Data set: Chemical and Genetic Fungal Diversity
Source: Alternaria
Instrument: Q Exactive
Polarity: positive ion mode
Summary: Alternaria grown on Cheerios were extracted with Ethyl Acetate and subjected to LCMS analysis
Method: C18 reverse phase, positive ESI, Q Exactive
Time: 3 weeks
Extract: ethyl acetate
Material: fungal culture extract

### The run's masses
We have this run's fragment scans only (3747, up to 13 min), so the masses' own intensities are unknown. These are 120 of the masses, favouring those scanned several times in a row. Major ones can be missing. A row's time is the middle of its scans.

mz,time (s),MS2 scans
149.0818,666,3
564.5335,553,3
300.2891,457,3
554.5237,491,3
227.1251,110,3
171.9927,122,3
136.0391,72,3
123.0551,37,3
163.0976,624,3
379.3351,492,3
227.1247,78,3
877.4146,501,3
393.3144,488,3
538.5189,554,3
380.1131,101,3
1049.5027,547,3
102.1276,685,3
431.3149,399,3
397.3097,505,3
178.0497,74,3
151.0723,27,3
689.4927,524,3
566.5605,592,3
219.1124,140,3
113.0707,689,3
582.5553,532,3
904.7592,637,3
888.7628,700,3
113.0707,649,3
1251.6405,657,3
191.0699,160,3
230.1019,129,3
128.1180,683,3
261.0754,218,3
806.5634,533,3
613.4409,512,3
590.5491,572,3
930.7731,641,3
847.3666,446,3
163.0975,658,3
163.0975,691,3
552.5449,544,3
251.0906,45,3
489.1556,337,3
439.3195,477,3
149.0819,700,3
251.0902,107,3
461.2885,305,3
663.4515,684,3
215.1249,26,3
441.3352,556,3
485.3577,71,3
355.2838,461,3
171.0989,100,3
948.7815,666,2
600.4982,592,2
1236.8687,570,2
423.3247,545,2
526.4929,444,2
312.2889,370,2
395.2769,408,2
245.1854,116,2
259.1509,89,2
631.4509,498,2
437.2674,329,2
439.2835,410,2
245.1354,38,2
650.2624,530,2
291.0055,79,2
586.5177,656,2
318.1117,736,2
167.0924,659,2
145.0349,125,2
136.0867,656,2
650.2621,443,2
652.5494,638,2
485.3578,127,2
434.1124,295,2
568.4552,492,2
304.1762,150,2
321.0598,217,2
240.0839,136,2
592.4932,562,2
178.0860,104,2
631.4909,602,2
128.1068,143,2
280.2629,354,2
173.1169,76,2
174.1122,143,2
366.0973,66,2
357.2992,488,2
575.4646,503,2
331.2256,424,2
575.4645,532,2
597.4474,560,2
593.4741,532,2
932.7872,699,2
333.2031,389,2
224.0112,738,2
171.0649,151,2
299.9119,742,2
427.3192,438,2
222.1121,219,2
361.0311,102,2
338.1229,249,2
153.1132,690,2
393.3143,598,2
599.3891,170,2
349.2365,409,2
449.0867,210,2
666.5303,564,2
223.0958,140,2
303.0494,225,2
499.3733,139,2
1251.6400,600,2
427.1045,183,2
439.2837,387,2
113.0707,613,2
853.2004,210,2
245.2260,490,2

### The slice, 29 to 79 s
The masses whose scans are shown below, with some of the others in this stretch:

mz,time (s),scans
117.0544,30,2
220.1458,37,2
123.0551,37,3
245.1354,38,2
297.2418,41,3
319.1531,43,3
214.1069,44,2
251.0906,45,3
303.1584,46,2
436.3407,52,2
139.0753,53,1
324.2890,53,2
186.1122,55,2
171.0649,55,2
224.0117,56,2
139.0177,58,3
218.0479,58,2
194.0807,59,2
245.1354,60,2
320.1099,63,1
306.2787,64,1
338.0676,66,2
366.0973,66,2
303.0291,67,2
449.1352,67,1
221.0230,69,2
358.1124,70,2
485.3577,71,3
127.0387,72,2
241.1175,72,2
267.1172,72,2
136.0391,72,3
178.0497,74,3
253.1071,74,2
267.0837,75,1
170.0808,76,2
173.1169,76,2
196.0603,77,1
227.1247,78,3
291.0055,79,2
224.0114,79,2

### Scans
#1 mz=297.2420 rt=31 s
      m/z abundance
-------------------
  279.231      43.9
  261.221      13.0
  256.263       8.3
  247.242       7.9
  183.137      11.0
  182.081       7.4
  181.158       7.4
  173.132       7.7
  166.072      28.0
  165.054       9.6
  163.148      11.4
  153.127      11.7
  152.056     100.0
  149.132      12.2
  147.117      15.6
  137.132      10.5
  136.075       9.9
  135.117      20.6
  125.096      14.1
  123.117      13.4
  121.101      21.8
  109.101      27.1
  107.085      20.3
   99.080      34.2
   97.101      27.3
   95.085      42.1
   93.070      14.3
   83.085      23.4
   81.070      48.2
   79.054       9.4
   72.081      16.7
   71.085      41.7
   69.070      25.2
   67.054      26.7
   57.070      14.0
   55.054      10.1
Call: Composition C18H33O3+; not identified further.
Annotated peaks:
- 55.054: C4H7+
- 57.070: C4H9+
- 67.054: C5H7+
- 69.070: C5H9+
- 71.085: C5H11+
- 79.054: C6H7+
- 81.070: C6H9+
- 83.085: C6H11+
- 93.070: C7H9+
- 95.085: C7H11+
- 97.101: C7H13+
- 99.080: C6H11O+
- 107.085: C8H11+
- 109.101: C8H13+
- 123.117: C9H15+
- 125.096: C8H13O+
- 135.117: C10H15+
- 137.132: C10H17+
- 147.117: C11H15+
- 149.132: C11H17+
- 153.127: C10H17O+
- 163.148: C12H19+
- 181.158: C12H21O+
- 183.137: C11H19O2+
- 261.221: C18H29O+ (loss of 2 H2O)
- 279.231: C18H31O2+ (loss of H2O)

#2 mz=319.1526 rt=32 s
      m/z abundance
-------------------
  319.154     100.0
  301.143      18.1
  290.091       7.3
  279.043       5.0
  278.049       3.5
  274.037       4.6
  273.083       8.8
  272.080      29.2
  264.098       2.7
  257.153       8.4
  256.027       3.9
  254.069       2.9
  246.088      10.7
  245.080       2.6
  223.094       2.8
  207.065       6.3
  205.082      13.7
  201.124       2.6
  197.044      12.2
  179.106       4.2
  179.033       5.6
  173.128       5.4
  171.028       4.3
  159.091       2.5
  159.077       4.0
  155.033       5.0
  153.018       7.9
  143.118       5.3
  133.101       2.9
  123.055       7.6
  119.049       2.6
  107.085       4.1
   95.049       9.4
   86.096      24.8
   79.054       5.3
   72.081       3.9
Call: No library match. Formula: undetermined. Precursor loses H2O to 301.143. Small ions: 173.128 C8H17N2O2+, 159.091 C10H11N2+, 143.118 C7H15N2O+, 133.101 C10H13+, 123.055 C6H7N2O+, 107.085 C8H11+, 95.049 C6H7O+, 86.096 C5H12N+, 79.054 C6H7+, 72.081 C4H10N+.

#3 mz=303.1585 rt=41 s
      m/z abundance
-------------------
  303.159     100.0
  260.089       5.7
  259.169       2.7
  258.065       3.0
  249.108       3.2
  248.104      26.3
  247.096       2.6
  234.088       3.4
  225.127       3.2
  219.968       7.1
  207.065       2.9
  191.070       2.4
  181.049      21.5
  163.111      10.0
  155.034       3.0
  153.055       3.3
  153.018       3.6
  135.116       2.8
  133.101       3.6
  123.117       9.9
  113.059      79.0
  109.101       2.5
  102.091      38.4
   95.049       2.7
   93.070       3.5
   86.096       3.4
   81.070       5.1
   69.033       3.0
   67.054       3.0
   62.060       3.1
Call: C18H23O4+; most likely C18H22O4 as [M+H]+. No structure assigned.
Annotated peaks:
- 81.070: C6H9+
- 93.070: C7H9+
- 113.059: C6H9O2+
- 123.117: C9H15+
- 133.101: C10H13+
- 153.018: C7H5O4+
- 153.055: C8H9O3+
- 163.111: C11H15O+
- 181.049: C9H9O4+
- 225.127: C16H17O+ (loss of C2H6O3)
- 248.104: C14H16O4+•
- 303.159: C18H23O4+ (precursor)
Chance of each structure for C18H22O4 [M+H]+:
- 0.12 prosolanapyrone III, CC=CC=CCCCCC=Cc1cc(OC)c(C=O)c(=O)o1
- 0.12 Solanapyrone A, COc1cc(C2C(C)C=CC3CCCCC32)oc(=O)c1C=O
- 0.03 C=C1CCC(=C(C)C)CC1CC1=C(O)C(=O)C(OC)=CC1=O
- 0.73 other

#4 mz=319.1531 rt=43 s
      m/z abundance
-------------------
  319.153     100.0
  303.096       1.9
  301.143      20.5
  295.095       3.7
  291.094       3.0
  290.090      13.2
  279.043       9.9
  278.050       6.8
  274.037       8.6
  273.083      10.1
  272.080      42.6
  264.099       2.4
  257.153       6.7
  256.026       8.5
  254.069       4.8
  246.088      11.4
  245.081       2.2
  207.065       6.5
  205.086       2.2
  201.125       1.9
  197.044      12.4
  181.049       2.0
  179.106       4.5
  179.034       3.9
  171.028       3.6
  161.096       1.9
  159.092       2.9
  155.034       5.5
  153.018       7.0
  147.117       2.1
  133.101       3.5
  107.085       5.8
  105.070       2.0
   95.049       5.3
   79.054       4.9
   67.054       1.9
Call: C18H23O5+; most likely C18H22O5 as [M+H]+. No structure assigned.

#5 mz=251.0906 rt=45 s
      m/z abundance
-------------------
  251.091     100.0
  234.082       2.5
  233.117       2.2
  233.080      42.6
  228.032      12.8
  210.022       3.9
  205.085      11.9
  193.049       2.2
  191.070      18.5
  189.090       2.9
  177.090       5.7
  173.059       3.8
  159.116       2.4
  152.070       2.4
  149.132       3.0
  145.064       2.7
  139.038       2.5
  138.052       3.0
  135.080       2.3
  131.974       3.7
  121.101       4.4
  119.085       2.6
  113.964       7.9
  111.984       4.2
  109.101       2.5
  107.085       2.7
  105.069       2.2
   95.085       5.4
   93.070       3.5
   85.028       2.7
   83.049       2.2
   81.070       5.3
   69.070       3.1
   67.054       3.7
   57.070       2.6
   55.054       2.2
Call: Best ion formula, uncertain: C13H15O5+.
Annotated peaks:
- 55.054: C4H7+
- 57.070: C4H9+
- 67.054: C5H7+
- 69.070: C5H9+
- 81.070: C6H9+
- 83.049: C5H7O+
- 85.028: C4H5O2+
- 93.070: C7H9+
- 95.085: C7H11+
- 105.069: C8H9+
- 107.085: C8H11+
- 119.085: C9H11+
- 135.080: C9H11O+
- 139.038: C7H7O3+
- 145.064: C10H9O+
- 173.059: C11H9O2+ (loss of C2H6O3)
- 177.090: C11H13O2+ (loss of C2H2O3)
- 189.090: C12H13O2+ (loss of CH2O3)
- 191.070: C11H11O3+ (loss of C2H4O2)
- 193.049: C10H9O4+ (loss of C3H6O)
- 205.085: C12H13O3+ (loss of CH2O2)
- 233.080: C13H13O4+ (loss of H2O)
- 251.091: C13H15O5+ (precursor)
Chance of each structure for C13H14O5 [M+H]+:
- 0.24 Citrinin, CC1=C2C(=COC(C)C2C)C(=O)C(C(=O)O)=C1O
- 0.76 other

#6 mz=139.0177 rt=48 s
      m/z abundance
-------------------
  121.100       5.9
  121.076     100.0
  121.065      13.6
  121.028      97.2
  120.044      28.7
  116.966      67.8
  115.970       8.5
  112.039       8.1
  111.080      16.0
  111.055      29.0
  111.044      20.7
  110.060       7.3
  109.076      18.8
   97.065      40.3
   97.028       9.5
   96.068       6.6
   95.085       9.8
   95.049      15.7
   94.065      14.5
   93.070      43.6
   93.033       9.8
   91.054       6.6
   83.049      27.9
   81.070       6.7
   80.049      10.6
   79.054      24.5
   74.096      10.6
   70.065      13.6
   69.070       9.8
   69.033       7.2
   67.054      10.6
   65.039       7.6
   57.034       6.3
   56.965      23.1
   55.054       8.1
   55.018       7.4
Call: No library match. Formula: undetermined. Small ions: 65.039 C5H5+, 57.034 C3H5O+, 55.054 C4H7+.

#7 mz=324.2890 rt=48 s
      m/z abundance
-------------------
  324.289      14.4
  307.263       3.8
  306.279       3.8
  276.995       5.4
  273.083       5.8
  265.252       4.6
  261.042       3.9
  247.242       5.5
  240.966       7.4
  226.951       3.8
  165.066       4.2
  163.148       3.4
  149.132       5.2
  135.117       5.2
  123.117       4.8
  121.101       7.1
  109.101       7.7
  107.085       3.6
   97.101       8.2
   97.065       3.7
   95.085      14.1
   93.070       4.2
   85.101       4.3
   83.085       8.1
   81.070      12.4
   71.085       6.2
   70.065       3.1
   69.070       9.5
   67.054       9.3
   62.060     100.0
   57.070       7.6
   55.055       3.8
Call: A weak lead: NAE 18:2, C20H37NO2, [M+H]+.
Annotated peaks:
- 57.070: C4H9+
- 62.060: C2H8NO+
- 67.054: C5H7+
- 69.070: C5H9+
- 71.085: C5H11+
- 81.070: C6H9+
- 83.085: C6H11+
- 85.101: C6H13+
- 93.070: C7H9+
- 95.085: C7H11+
- 97.101: C7H13+
- 109.101: C8H13+
- 123.117: C9H15+
- 135.117: C10H15+
- 149.132: C11H17+
- 247.242: C18H31+ (loss of C2H7NO2)
- 265.252: C18H33O+ (loss of C2H5NO)
- 324.289: C20H38NO2+ (precursor)

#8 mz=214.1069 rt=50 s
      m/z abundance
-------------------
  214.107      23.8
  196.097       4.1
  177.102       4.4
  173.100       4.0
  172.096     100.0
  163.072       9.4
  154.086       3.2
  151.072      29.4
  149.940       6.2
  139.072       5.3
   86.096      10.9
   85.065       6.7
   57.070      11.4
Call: C10H16NO4+; most likely C10H15NO4 as [M+H]+. No structure assigned.
Annotated peaks:
- 57.070: C4H9+
- 85.065: C5H9O+
- 86.096: C5H12N+
- 172.096: C8H14NO3+ (loss of C2H2O)
- 196.097: C10H14NO3+ (loss of H2O)
- 214.107: C10H16NO4+ (precursor)

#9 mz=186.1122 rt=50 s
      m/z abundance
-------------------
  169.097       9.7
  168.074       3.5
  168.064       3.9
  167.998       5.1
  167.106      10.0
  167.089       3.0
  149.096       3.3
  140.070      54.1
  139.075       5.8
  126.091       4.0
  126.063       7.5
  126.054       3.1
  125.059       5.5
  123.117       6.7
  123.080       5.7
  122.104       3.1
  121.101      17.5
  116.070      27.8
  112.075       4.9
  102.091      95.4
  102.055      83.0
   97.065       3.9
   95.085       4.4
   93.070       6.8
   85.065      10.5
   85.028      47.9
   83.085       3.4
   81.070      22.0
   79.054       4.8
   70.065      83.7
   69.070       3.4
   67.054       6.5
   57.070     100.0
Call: C9H16NO3+; most likely C9H15NO3 as [M+H]+. No structure assigned.
Annotated peaks:
- 57.070: C4H9+
- 67.054: C5H7+
- 70.065: C4H8N+
- 79.054: C6H7+
- 81.070: C6H9+
- 85.028: C4H5O2+
- 85.065: C5H9O+
- 93.070: C7H9+ (loss of C2H7NO3)
- 95.085: C7H11+ (loss of C2H5NO3)
- 102.055: C4H8NO2+ (loss of C5H8O)
- 102.091: C5H12NO+ (loss of C4H4O2)
- 112.075: C6H10NO+ (loss of C3H6O2)
- 116.070: C5H10NO2+ (loss of C4H6O)
- 123.080: C8H11O+ (loss of CH5NO2)
- 125.059: C7H9O2+ (loss of C2H7NO)
- 126.091: C7H12NO+ (loss of C2H4O2)
- 139.075: C8H11O2+ (loss of CH5NO)
- 140.070: C7H10NO2+ (loss of C2H6O)

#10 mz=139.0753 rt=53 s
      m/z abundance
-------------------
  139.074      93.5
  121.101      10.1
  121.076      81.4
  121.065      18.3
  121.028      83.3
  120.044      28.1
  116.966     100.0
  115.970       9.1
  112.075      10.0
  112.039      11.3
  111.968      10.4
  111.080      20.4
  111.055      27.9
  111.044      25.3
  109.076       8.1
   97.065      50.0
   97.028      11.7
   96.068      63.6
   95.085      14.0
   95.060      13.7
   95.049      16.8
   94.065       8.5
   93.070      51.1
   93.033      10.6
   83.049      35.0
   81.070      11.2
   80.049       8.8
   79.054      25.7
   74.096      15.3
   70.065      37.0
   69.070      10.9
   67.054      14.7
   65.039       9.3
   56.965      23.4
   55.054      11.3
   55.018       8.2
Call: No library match. Formula: undetermined. Precursor loses C2H4 to 111.044, C2H2O to 97.065, CH2O2 to 93.070, C2H4O2 to 79.054. Small ions: 121.065 C8H9O+, 111.080 C7H11O+, 111.055 C5H7N2O+, 111.044 C6H7O2+, 109.076 C6H9N2+, 97.065 C6H9O+, 97.028 C5H5O2+, 95.085 C7H11+, 95.060 C5H7N2+, 95.049 C6H7O+, 94.065 C6H8N+, 93.070 C7H9+, 93.033 C6H5O+, 83.049 C5H7O+, 81.070 C6H9+, 80.049 C5H6N+, 79.054 C6H7+, 74.096 C4H12N+, 70.065 C4H8N+, 69.070 C5H9+, 67.054 C5H7+, 65.039 C5H5+, 55.054 C4H7+, 55.018 C3H3O+.

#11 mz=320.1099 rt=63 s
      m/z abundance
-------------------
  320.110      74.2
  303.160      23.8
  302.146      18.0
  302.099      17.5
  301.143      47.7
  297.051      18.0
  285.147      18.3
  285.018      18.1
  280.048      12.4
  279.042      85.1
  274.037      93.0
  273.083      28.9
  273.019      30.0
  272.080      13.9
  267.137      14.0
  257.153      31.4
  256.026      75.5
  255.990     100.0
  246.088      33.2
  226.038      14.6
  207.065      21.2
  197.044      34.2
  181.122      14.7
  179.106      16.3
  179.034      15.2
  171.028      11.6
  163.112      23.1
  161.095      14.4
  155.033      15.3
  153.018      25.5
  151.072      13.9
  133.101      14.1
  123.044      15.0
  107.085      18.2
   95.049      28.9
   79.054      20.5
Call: Reads as iron adduct ion (FeC13H28O3S+).

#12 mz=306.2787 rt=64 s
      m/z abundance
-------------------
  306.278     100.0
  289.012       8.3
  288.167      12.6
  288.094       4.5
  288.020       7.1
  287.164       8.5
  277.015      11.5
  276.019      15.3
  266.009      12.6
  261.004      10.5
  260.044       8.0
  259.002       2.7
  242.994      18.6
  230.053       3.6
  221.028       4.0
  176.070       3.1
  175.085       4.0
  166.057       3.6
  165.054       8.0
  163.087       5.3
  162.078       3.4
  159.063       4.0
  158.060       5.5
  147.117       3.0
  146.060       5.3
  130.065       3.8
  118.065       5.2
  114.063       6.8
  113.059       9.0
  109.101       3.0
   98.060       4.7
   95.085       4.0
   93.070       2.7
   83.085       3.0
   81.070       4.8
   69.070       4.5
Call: Best ion formula, uncertain: C20H36NO+. Another ion of the same compound would help confirm this.

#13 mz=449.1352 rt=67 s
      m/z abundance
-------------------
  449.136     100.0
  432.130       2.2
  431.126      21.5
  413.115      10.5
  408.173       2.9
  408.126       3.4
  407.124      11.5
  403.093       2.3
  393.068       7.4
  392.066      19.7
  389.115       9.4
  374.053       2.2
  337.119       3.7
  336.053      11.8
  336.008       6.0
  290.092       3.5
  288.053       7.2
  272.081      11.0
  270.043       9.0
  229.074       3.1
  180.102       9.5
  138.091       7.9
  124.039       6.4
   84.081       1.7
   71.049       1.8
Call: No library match. Formula: undetermined. Precursor loses H2O to 431.126, 2 H2O to 413.115, C2H6O to 403.093, C2H4O2 to 389.115. Small ions: 138.091 C8H12NO+, 124.039 C6H6NO2+, 84.081 C5H10N+, 71.049 C4H7O+.

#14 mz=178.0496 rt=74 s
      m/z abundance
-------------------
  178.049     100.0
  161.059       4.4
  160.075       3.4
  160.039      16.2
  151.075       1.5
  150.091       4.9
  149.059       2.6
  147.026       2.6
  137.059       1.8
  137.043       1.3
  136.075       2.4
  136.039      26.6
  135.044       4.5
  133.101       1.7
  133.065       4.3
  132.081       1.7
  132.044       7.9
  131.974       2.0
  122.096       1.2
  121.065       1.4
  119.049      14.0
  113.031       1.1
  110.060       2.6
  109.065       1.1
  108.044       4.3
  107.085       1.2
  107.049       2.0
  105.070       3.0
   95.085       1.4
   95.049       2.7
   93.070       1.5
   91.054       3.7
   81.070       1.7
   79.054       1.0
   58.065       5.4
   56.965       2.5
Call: Composition C9H8NO3+; not identified further.
Annotated peaks:
- 91.054: C7H7+ (loss of C2HNO3)
- 95.049: C6H7O+ (loss of C3HNO2)
- 107.049: C7H7O+ (loss of C2HNO2)
- 108.044: C6H6NO+ (loss of C3H2O2)
- 119.049: C8H7O+ (loss of CHNO2)
- 132.044: C8H6NO+ (loss of CH2O2)
- 135.044: C8H7O2+ (loss of HNCO)
- 136.039: C7H6NO2+ (loss of C2H2O)
- 160.039: C9H6NO2+ (loss of H2O)
- 178.049: C9H8NO3+ (precursor)

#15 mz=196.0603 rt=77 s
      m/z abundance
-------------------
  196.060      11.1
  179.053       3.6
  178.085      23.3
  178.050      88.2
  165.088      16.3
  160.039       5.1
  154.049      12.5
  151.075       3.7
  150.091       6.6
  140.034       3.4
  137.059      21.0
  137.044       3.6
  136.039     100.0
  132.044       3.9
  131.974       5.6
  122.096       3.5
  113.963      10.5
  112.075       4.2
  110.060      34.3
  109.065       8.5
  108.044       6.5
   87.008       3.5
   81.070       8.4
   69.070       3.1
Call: C9H10NO4+; most likely C9H9NO4 as [M+H]+. No structure assigned.
Annotated peaks:
- 81.070: C6H9+
- 108.044: C6H6NO+ (loss of C3H4O3)
- 109.065: C7H9O+ (loss of C2HNO3)
- 110.060: C6H8NO+ (loss of C3H2O3)
- 112.075: C6H10NO+ (loss of C3O3)
- 136.039: C7H6NO2+ (loss of C2H4O2)
- 137.059: C8H9O2+ (loss of CHNO2)
- 154.049: C7H8NO3+ (loss of C2H2O)
- 160.039: C9H6NO2+ (loss of 2 H2O)
- 178.050: C9H8NO3+ (loss of H2O)
- 196.060: C9H10NO4+ (precursor)

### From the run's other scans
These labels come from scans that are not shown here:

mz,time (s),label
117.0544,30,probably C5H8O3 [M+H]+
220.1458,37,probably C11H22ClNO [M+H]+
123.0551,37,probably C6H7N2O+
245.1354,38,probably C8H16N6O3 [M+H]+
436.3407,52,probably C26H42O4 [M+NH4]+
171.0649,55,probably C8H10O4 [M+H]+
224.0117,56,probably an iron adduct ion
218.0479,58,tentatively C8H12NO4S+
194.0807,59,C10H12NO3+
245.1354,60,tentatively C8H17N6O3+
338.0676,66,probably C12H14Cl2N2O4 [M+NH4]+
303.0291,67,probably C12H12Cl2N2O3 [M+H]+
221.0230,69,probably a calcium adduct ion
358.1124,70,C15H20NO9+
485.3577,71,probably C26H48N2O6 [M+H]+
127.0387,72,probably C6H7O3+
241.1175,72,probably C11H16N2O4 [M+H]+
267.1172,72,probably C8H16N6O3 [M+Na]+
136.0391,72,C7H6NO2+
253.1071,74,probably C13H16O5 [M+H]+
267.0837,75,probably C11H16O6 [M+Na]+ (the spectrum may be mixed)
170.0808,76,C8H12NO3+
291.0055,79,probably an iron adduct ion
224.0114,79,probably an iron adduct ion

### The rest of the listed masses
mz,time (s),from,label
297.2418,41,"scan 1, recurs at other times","C18H33O3+ (perhaps background, or a peak's tail)"
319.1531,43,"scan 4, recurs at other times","probably C18H22O5 [M+H]+ (perhaps background, or a peak's tail)"
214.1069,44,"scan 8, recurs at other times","probably C10H15NO4 [M+H]+ (perhaps background, or a peak's tail)"
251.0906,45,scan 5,tentatively C13H15O5+
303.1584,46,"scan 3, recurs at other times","probably C18H22O4 [M+H]+ (perhaps background, or a peak's tail)"
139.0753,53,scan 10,not assigned
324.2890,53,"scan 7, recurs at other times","tentatively NAE 18:2, C20H37NO2 [M+H]+ (perhaps background, or a peak's tail)"
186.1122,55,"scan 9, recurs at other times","probably C9H15NO3 [M+H]+ (perhaps background, or a peak's tail)"
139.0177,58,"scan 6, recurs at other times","not assigned (perhaps background, or a peak's tail)"
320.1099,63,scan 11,probably an iron adduct ion
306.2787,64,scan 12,tentatively C20H36NO+
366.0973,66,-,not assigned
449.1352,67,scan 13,not assigned
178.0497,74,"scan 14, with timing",probably [M+H-H2O]+ of the molecule that gives 196.0603 (C9H9NO4)
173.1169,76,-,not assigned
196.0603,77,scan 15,probably C9H9NO4 [M+H]+
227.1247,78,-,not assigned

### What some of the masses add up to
- At 77 s, 2 masses probably come from one molecule, C9H9NO4: 196.0603 [M+H]+ and 178.0497 [M+H-H2O]+.